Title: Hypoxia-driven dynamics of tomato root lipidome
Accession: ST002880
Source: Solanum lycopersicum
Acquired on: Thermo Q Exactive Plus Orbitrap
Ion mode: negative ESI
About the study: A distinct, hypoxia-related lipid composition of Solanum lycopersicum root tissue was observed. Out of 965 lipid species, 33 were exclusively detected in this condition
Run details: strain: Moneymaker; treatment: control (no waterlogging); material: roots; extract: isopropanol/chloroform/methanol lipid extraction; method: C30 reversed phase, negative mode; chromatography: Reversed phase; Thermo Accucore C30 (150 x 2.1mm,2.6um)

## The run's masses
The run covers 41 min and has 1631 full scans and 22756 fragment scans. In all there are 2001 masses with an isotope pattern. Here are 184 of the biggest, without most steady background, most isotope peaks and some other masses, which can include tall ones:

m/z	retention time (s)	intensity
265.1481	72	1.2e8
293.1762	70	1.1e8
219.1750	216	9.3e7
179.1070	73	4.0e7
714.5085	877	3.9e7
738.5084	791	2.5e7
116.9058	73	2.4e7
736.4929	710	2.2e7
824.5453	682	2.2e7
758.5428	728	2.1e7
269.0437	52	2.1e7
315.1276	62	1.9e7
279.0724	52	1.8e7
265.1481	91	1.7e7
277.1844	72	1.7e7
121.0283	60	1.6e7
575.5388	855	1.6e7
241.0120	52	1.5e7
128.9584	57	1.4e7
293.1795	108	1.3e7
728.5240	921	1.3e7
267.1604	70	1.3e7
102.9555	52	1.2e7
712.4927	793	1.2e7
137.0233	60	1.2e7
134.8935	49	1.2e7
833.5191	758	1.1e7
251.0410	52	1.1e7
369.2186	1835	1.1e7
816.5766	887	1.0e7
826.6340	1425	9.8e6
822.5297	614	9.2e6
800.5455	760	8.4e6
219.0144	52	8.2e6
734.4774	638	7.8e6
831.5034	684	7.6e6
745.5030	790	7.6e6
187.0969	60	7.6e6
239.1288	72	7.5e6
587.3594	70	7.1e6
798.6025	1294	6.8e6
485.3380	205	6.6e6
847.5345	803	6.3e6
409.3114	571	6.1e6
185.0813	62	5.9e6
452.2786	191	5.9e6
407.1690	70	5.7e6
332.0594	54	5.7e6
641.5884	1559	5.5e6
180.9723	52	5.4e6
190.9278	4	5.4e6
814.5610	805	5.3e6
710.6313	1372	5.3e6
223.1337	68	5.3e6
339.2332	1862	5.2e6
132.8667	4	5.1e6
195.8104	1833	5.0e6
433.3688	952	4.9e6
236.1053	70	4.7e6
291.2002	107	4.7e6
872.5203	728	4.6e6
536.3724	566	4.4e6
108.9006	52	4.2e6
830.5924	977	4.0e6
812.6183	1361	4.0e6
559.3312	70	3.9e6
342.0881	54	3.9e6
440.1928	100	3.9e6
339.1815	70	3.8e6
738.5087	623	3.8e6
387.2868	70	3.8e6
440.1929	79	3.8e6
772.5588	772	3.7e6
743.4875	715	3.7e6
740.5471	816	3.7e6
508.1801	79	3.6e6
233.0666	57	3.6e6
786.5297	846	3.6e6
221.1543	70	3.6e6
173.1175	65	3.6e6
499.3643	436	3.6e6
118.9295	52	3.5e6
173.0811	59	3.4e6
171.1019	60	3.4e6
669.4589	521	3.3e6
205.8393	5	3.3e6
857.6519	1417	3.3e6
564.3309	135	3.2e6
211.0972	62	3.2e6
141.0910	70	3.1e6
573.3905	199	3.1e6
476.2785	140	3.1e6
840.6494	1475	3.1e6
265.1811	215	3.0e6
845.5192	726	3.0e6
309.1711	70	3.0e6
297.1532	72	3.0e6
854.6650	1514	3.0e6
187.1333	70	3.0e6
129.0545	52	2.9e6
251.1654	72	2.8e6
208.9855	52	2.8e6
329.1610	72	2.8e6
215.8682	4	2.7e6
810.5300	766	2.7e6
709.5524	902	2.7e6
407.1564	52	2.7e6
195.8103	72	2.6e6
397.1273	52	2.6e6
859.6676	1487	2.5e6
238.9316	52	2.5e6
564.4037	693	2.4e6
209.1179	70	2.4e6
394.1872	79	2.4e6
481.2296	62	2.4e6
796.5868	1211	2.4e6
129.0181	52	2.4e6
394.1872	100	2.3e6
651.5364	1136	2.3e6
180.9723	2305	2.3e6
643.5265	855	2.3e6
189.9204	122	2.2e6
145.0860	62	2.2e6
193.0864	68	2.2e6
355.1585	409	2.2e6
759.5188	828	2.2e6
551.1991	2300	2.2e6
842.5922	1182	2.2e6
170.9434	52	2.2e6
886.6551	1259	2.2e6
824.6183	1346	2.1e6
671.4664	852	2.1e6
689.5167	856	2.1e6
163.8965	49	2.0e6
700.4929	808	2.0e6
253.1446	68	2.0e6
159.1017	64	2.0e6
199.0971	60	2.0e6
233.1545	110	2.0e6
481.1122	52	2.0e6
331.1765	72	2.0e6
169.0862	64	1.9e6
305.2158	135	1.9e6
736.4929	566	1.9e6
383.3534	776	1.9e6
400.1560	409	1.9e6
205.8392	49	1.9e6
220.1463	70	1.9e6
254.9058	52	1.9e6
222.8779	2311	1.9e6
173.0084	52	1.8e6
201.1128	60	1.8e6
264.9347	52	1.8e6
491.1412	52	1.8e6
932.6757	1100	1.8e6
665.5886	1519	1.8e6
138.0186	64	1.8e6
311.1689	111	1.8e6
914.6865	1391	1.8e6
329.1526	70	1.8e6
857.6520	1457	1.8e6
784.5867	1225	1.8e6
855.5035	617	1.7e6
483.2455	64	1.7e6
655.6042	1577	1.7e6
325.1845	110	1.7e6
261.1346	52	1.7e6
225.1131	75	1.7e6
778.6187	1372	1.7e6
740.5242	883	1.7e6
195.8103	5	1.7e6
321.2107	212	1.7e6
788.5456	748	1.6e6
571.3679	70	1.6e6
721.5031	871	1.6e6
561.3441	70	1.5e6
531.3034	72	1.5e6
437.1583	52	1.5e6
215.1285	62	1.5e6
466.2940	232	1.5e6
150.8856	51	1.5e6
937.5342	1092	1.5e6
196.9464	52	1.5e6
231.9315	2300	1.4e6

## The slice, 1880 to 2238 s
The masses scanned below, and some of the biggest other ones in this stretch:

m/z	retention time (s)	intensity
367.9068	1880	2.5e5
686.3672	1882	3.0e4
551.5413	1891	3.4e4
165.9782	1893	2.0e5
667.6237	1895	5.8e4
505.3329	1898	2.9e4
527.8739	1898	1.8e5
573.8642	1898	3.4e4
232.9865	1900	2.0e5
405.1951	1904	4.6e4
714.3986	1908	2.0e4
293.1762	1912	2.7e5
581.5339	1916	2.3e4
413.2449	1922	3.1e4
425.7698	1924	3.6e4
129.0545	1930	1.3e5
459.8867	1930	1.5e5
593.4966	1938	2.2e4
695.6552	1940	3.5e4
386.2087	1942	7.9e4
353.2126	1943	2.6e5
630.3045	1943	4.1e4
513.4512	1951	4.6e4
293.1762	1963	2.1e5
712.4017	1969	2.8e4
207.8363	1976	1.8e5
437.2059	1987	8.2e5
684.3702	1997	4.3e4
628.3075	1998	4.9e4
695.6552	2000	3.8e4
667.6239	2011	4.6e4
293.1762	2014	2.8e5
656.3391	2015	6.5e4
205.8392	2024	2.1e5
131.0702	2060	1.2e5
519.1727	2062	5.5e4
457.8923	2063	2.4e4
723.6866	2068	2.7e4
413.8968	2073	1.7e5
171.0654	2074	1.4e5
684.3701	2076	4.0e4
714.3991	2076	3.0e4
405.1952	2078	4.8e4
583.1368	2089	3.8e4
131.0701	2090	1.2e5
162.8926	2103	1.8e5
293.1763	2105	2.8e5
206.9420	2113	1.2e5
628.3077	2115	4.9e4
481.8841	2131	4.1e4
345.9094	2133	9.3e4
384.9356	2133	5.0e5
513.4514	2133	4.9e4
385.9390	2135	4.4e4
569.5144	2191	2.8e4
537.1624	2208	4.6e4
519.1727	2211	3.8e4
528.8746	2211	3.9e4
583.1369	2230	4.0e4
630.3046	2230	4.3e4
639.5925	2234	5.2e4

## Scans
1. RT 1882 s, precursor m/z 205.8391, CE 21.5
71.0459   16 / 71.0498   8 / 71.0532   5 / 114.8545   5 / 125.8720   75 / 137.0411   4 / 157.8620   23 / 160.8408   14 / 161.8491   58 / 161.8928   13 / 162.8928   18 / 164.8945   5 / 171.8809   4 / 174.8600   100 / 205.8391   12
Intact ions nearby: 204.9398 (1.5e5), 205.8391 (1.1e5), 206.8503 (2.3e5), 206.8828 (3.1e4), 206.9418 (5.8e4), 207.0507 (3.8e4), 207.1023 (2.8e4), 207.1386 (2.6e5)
Reads as inorganic or metal-containing ion.

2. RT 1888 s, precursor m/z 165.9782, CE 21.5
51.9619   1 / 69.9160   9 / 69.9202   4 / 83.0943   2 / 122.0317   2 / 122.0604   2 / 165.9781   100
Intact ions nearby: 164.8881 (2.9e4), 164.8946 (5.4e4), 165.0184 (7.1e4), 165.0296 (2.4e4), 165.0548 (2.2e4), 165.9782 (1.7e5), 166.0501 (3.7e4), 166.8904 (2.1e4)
Reads as inorganic or metal-containing ion. This scan alone may not settle the call.

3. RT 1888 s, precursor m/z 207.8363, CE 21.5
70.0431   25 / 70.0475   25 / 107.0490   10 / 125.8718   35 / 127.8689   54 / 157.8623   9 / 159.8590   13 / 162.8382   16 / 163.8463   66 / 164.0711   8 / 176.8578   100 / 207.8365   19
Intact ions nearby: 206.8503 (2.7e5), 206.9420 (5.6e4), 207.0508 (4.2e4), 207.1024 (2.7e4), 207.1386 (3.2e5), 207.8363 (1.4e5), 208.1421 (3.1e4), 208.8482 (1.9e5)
Reads as inorganic or metal-containing ion. The spectrum may be mixed.

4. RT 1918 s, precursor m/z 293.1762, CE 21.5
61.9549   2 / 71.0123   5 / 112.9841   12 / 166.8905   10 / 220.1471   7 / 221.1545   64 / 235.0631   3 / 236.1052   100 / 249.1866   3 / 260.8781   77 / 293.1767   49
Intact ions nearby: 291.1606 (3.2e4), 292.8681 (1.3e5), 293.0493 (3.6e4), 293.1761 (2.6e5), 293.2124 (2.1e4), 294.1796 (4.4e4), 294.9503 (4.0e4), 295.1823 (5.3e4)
C17H25O4-; most likely C17H26O4 as [M-H]-. No structure assigned.
Assigned peaks:
  m/z 221.1545 C14H21O2- (C3H4O2 lost)
  m/z 236.1052 C13H16O4-•
  m/z 293.1767 C17H25O4- precursor
Structure candidates for C17H26O4 [M-H]-, most likely first:
  0.36 CC(C)(C)C1=CC(O)(CCC(=O)O)C=C(C(C)(C)C)C1=O
  0.04 CCOC(=O)C1=CC(O)(C(C)(C)C)C(=O)C(C(C)(C)C)=C1
  0.04 (3,5-ditert-butyl-4-hydroxyphenyl) 3-hydroxypropanoate, CC(C)(C)c1cc(OC(=O)CCO)cc(C(C)(C)C)c1O
  0.56 other

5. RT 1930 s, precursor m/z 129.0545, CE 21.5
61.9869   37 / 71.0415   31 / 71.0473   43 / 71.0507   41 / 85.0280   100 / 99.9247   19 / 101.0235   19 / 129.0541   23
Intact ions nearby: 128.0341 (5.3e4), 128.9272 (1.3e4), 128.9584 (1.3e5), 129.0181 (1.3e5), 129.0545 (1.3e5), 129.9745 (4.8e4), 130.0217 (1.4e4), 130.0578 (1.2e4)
No formula scored well. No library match. The spectrum may be mixed.

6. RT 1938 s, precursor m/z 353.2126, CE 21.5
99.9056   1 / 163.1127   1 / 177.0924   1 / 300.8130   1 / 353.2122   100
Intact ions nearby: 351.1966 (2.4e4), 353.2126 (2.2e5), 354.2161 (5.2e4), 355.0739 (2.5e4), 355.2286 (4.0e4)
Ion formula C23H29O3-; adduct and structure open.
Assigned peaks:
  m/z 163.1127 C11H15O-
  m/z 177.0924 C11H13O2-
  m/z 353.2122 C23H29O3- precursor
Structure candidates for C23H30O3 [M-H]-, most likely first:
  0.19 Cc1cc(C(C)(C)C)cc(Cc2cc(C(C)(C)C)cc(C=O)c2O)c1O
  0.81 other

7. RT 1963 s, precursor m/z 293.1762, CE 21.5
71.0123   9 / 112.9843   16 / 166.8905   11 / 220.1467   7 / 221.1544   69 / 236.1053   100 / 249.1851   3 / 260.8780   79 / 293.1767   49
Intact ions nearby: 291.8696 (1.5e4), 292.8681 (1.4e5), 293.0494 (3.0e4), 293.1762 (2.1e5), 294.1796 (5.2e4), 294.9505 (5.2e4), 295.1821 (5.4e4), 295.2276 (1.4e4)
C17H25O4-; most likely C17H26O4 as [M-H]-. No structure assigned.
Assigned peaks:
  m/z 221.1544 C14H21O2- (C3H4O2 lost)
  m/z 236.1053 C13H16O4-•
  m/z 293.1767 C17H25O4- precursor
Structure candidates for C17H26O4 [M-H]-, most likely first:
  0.36 CC(C)(C)C1=CC(O)(CCC(=O)O)C=C(C(C)(C)C)C1=O
  0.04 CCOC(=O)C1=CC(O)(C(C)(C)C)C(=O)C(C(C)(C)C)=C1
  0.04 (3,5-ditert-butyl-4-hydroxyphenyl) 3-hydroxypropanoate, CC(C)(C)c1cc(OC(=O)CCO)cc(C(C)(C)C)c1O
  0.56 other

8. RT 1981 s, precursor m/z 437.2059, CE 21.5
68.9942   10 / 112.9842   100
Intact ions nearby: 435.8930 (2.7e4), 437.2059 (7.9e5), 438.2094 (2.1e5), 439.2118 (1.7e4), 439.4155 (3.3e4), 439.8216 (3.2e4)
Best ion formula, uncertain: C23H30N2NaO5-. This ion alone may not settle the call.

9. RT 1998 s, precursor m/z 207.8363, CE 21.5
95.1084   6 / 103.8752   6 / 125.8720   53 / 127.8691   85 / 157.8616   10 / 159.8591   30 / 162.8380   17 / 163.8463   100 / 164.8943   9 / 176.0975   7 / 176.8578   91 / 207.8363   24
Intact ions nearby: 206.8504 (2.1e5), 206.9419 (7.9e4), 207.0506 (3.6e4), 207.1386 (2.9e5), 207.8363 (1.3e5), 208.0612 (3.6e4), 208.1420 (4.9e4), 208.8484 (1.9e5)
Reads as inorganic or metal-containing ion. The spectrum may be mixed.

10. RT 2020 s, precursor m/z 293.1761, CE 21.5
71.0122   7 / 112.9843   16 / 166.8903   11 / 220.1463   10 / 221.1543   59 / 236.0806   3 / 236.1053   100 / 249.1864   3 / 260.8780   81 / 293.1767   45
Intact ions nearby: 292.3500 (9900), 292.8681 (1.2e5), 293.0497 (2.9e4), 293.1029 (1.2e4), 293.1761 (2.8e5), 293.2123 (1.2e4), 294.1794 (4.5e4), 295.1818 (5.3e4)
C17H25O4-; most likely C17H26O4 as [M-H]-. No structure assigned.
Assigned peaks:
  m/z 221.1543 C14H21O2- (C3H4O2 lost)
  m/z 236.1053 C13H16O4-•
  m/z 293.1767 C17H25O4- precursor
Structure candidates for C17H26O4 [M-H]-, most likely first:
  0.36 CC(C)(C)C1=CC(O)(CCC(=O)O)C=C(C(C)(C)C)C1=O
  0.04 CCOC(=O)C1=CC(O)(C(C)(C)C)C(=O)C(C(C)(C)C)=C1
  0.04 (3,5-ditert-butyl-4-hydroxyphenyl) 3-hydroxypropanoate, CC(C)(C)c1cc(OC(=O)CCO)cc(C(C)(C)C)c1O
  0.56 other

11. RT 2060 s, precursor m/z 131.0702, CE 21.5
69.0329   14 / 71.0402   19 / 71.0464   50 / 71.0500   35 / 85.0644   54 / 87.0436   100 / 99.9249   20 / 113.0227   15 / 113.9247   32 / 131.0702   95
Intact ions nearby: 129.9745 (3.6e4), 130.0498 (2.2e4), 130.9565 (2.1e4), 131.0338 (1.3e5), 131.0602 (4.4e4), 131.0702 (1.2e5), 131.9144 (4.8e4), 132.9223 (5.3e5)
Losses from the precursor: CH2O2 to 85.0644, C2H4O2 to 71.0500. No formula scored well. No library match. The spectrum may be mixed.

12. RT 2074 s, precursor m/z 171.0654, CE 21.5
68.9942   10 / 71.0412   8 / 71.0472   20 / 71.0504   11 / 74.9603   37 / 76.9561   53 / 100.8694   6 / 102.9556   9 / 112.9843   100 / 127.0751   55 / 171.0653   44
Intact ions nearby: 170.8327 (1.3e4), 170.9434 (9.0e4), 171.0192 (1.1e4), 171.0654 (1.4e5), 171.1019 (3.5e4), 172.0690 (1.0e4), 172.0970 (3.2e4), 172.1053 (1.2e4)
Losses from the precursor: CO2 to 127.0751. No formula scored well. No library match. The spectrum may be mixed.

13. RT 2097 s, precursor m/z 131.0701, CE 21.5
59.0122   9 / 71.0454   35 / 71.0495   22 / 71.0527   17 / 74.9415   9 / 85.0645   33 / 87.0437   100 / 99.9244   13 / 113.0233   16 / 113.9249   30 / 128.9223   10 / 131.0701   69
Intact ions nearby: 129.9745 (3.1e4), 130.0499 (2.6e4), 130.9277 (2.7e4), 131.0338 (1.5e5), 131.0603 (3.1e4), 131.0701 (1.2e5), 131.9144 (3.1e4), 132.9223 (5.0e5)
Losses from the precursor: CH2O2 to 85.0645. No formula scored well. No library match. The spectrum may be mixed.

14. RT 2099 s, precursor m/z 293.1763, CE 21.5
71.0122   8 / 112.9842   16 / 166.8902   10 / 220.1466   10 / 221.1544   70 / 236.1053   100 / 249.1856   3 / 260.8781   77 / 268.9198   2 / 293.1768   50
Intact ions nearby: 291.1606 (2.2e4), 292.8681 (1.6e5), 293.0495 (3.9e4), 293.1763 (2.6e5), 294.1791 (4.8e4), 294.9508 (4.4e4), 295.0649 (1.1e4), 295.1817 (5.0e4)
C17H25O4-; most likely C17H26O4 as [M-H]-. No structure assigned.
Assigned peaks:
  m/z 221.1544 C14H21O2- (C3H4O2 lost)
  m/z 236.1053 C13H16O4-•
  m/z 293.1768 C17H25O4- precursor
Structure candidates for C17H26O4 [M-H]-, most likely first:
  0.36 CC(C)(C)C1=CC(O)(CCC(=O)O)C=C(C(C)(C)C)C1=O
  0.04 CCOC(=O)C1=CC(O)(C(C)(C)C)C(=O)C(C(C)(C)C)=C1
  0.04 (3,5-ditert-butyl-4-hydroxyphenyl) 3-hydroxypropanoate, CC(C)(C)c1cc(OC(=O)CCO)cc(C(C)(C)C)c1O
  0.56 other

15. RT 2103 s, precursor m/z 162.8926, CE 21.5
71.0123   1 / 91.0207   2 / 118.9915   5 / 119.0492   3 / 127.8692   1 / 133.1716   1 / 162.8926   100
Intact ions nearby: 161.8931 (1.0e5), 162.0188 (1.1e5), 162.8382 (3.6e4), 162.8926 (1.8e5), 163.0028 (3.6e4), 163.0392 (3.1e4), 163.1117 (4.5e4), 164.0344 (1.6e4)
Reads as inorganic or metal-containing ion. This scan alone may not settle the call. The spectrum may be mixed.

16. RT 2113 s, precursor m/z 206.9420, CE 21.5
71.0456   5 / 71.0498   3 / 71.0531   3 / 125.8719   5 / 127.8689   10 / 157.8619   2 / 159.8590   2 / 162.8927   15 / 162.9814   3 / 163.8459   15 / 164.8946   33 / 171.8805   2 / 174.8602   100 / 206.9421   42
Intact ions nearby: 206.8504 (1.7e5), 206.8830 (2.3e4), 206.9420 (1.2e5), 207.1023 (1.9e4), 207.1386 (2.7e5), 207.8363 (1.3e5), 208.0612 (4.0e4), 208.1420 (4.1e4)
Reads as inorganic or metal-containing ion. The spectrum may be mixed.

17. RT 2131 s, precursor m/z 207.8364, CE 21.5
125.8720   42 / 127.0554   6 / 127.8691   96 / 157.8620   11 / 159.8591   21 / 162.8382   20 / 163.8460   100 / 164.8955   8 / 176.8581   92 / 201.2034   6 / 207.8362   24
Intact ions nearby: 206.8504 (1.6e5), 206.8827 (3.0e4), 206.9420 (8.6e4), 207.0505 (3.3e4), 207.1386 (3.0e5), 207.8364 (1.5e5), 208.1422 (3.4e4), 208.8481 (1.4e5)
Reads as inorganic or metal-containing ion. The spectrum may be mixed.

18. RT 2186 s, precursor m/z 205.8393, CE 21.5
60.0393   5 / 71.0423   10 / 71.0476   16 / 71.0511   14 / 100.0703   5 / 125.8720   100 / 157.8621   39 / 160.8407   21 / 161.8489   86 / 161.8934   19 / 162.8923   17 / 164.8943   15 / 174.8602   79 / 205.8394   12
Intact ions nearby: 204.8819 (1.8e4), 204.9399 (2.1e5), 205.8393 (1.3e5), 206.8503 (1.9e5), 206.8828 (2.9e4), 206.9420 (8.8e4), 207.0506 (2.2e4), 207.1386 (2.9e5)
Reads as inorganic or metal-containing ion.

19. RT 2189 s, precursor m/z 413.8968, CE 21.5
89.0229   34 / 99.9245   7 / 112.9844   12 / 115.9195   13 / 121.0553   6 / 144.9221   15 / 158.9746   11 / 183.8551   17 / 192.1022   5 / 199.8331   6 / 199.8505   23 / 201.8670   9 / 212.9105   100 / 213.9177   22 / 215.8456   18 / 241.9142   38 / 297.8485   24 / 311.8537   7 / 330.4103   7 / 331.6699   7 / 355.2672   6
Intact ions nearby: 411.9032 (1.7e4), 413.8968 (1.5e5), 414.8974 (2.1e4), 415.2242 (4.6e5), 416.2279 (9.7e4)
Reads as inorganic or metal-containing ion.

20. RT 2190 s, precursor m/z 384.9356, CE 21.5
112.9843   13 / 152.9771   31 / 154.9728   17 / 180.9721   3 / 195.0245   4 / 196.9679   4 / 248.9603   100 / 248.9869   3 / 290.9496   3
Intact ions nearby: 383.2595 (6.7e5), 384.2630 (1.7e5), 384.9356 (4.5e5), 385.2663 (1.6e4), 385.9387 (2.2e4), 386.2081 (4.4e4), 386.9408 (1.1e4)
Reads as inorganic or metal-containing ion.

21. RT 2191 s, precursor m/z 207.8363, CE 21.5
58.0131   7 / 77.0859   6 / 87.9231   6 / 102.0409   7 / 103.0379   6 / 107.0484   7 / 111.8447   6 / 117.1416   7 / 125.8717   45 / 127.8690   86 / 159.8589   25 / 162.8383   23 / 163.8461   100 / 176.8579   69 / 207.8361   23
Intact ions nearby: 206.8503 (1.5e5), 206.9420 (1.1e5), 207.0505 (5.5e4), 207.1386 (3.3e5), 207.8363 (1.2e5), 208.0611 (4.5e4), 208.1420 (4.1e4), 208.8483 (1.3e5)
Reads as inorganic or metal-containing ion. The spectrum may be mixed.

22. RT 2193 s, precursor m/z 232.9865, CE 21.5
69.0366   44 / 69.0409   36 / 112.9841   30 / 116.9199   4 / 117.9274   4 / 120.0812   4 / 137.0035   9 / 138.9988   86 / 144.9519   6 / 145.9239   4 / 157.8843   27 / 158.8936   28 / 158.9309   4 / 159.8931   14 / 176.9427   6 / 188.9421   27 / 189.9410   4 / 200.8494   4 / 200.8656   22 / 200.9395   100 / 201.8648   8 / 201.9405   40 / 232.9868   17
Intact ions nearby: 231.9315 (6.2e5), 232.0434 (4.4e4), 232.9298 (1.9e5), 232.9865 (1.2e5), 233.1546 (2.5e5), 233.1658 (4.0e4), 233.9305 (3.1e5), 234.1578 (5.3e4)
Reads as inorganic or metal-containing ion. The spectrum may be mixed.

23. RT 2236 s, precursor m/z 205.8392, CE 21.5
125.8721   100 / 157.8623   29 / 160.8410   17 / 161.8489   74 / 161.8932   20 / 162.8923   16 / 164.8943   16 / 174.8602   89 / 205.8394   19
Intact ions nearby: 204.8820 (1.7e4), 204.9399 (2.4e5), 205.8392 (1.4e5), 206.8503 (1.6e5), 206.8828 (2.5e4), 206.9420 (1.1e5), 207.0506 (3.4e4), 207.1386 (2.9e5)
Reads as inorganic or metal-containing ion.

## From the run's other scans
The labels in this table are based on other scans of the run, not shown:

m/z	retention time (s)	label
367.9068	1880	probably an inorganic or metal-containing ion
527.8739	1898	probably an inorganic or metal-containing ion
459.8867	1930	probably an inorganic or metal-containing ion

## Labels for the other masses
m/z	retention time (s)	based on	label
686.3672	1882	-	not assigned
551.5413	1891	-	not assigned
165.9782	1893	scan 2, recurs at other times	probably an inorganic or metal-containing ion (perhaps background, or a peak's tail)
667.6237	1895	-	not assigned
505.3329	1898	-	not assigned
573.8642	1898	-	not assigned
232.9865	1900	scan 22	probably an inorganic or metal-containing ion
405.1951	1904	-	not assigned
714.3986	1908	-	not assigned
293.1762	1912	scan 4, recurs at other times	probably C17H26O4 [M-H]- (perhaps background, or a peak's tail)
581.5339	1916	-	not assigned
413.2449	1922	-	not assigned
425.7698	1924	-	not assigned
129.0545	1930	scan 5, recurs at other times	not assigned (perhaps background, or a peak's tail)
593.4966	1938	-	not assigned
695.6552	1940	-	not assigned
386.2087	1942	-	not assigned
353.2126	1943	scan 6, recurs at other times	C23H29O3- (perhaps background, or a peak's tail)
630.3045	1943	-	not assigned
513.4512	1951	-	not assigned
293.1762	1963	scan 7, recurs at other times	probably C17H26O4 [M-H]- (perhaps background, or a peak's tail)
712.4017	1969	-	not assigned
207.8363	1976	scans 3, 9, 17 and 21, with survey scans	probably an isotope peak of 205.8392
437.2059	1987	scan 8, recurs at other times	tentatively C23H30N2NaO5- (perhaps background, or a peak's tail)
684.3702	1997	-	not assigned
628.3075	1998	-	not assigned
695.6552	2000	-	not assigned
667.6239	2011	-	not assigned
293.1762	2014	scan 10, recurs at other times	probably C17H26O4 [M-H]- (perhaps background, or a peak's tail)
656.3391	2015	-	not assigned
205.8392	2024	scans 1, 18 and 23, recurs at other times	probably an inorganic or metal-containing ion (perhaps background, or a peak's tail)
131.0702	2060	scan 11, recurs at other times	not assigned (perhaps background, or a peak's tail)
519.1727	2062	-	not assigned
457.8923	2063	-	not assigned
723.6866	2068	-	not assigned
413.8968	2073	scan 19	probably an inorganic or metal-containing ion
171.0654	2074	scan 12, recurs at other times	not assigned (perhaps background, or a peak's tail)
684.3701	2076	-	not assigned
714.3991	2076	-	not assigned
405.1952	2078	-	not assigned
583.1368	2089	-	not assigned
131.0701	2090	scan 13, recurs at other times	not assigned (perhaps background, or a peak's tail)
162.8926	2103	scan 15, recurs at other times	probably an inorganic or metal-containing ion (perhaps background, or a peak's tail)
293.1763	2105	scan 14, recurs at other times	probably C17H26O4 [M-H]- (perhaps background, or a peak's tail)
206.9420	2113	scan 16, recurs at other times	probably an inorganic or metal-containing ion (perhaps background, or a peak's tail)
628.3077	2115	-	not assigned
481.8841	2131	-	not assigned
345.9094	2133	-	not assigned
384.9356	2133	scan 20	probably an inorganic or metal-containing ion
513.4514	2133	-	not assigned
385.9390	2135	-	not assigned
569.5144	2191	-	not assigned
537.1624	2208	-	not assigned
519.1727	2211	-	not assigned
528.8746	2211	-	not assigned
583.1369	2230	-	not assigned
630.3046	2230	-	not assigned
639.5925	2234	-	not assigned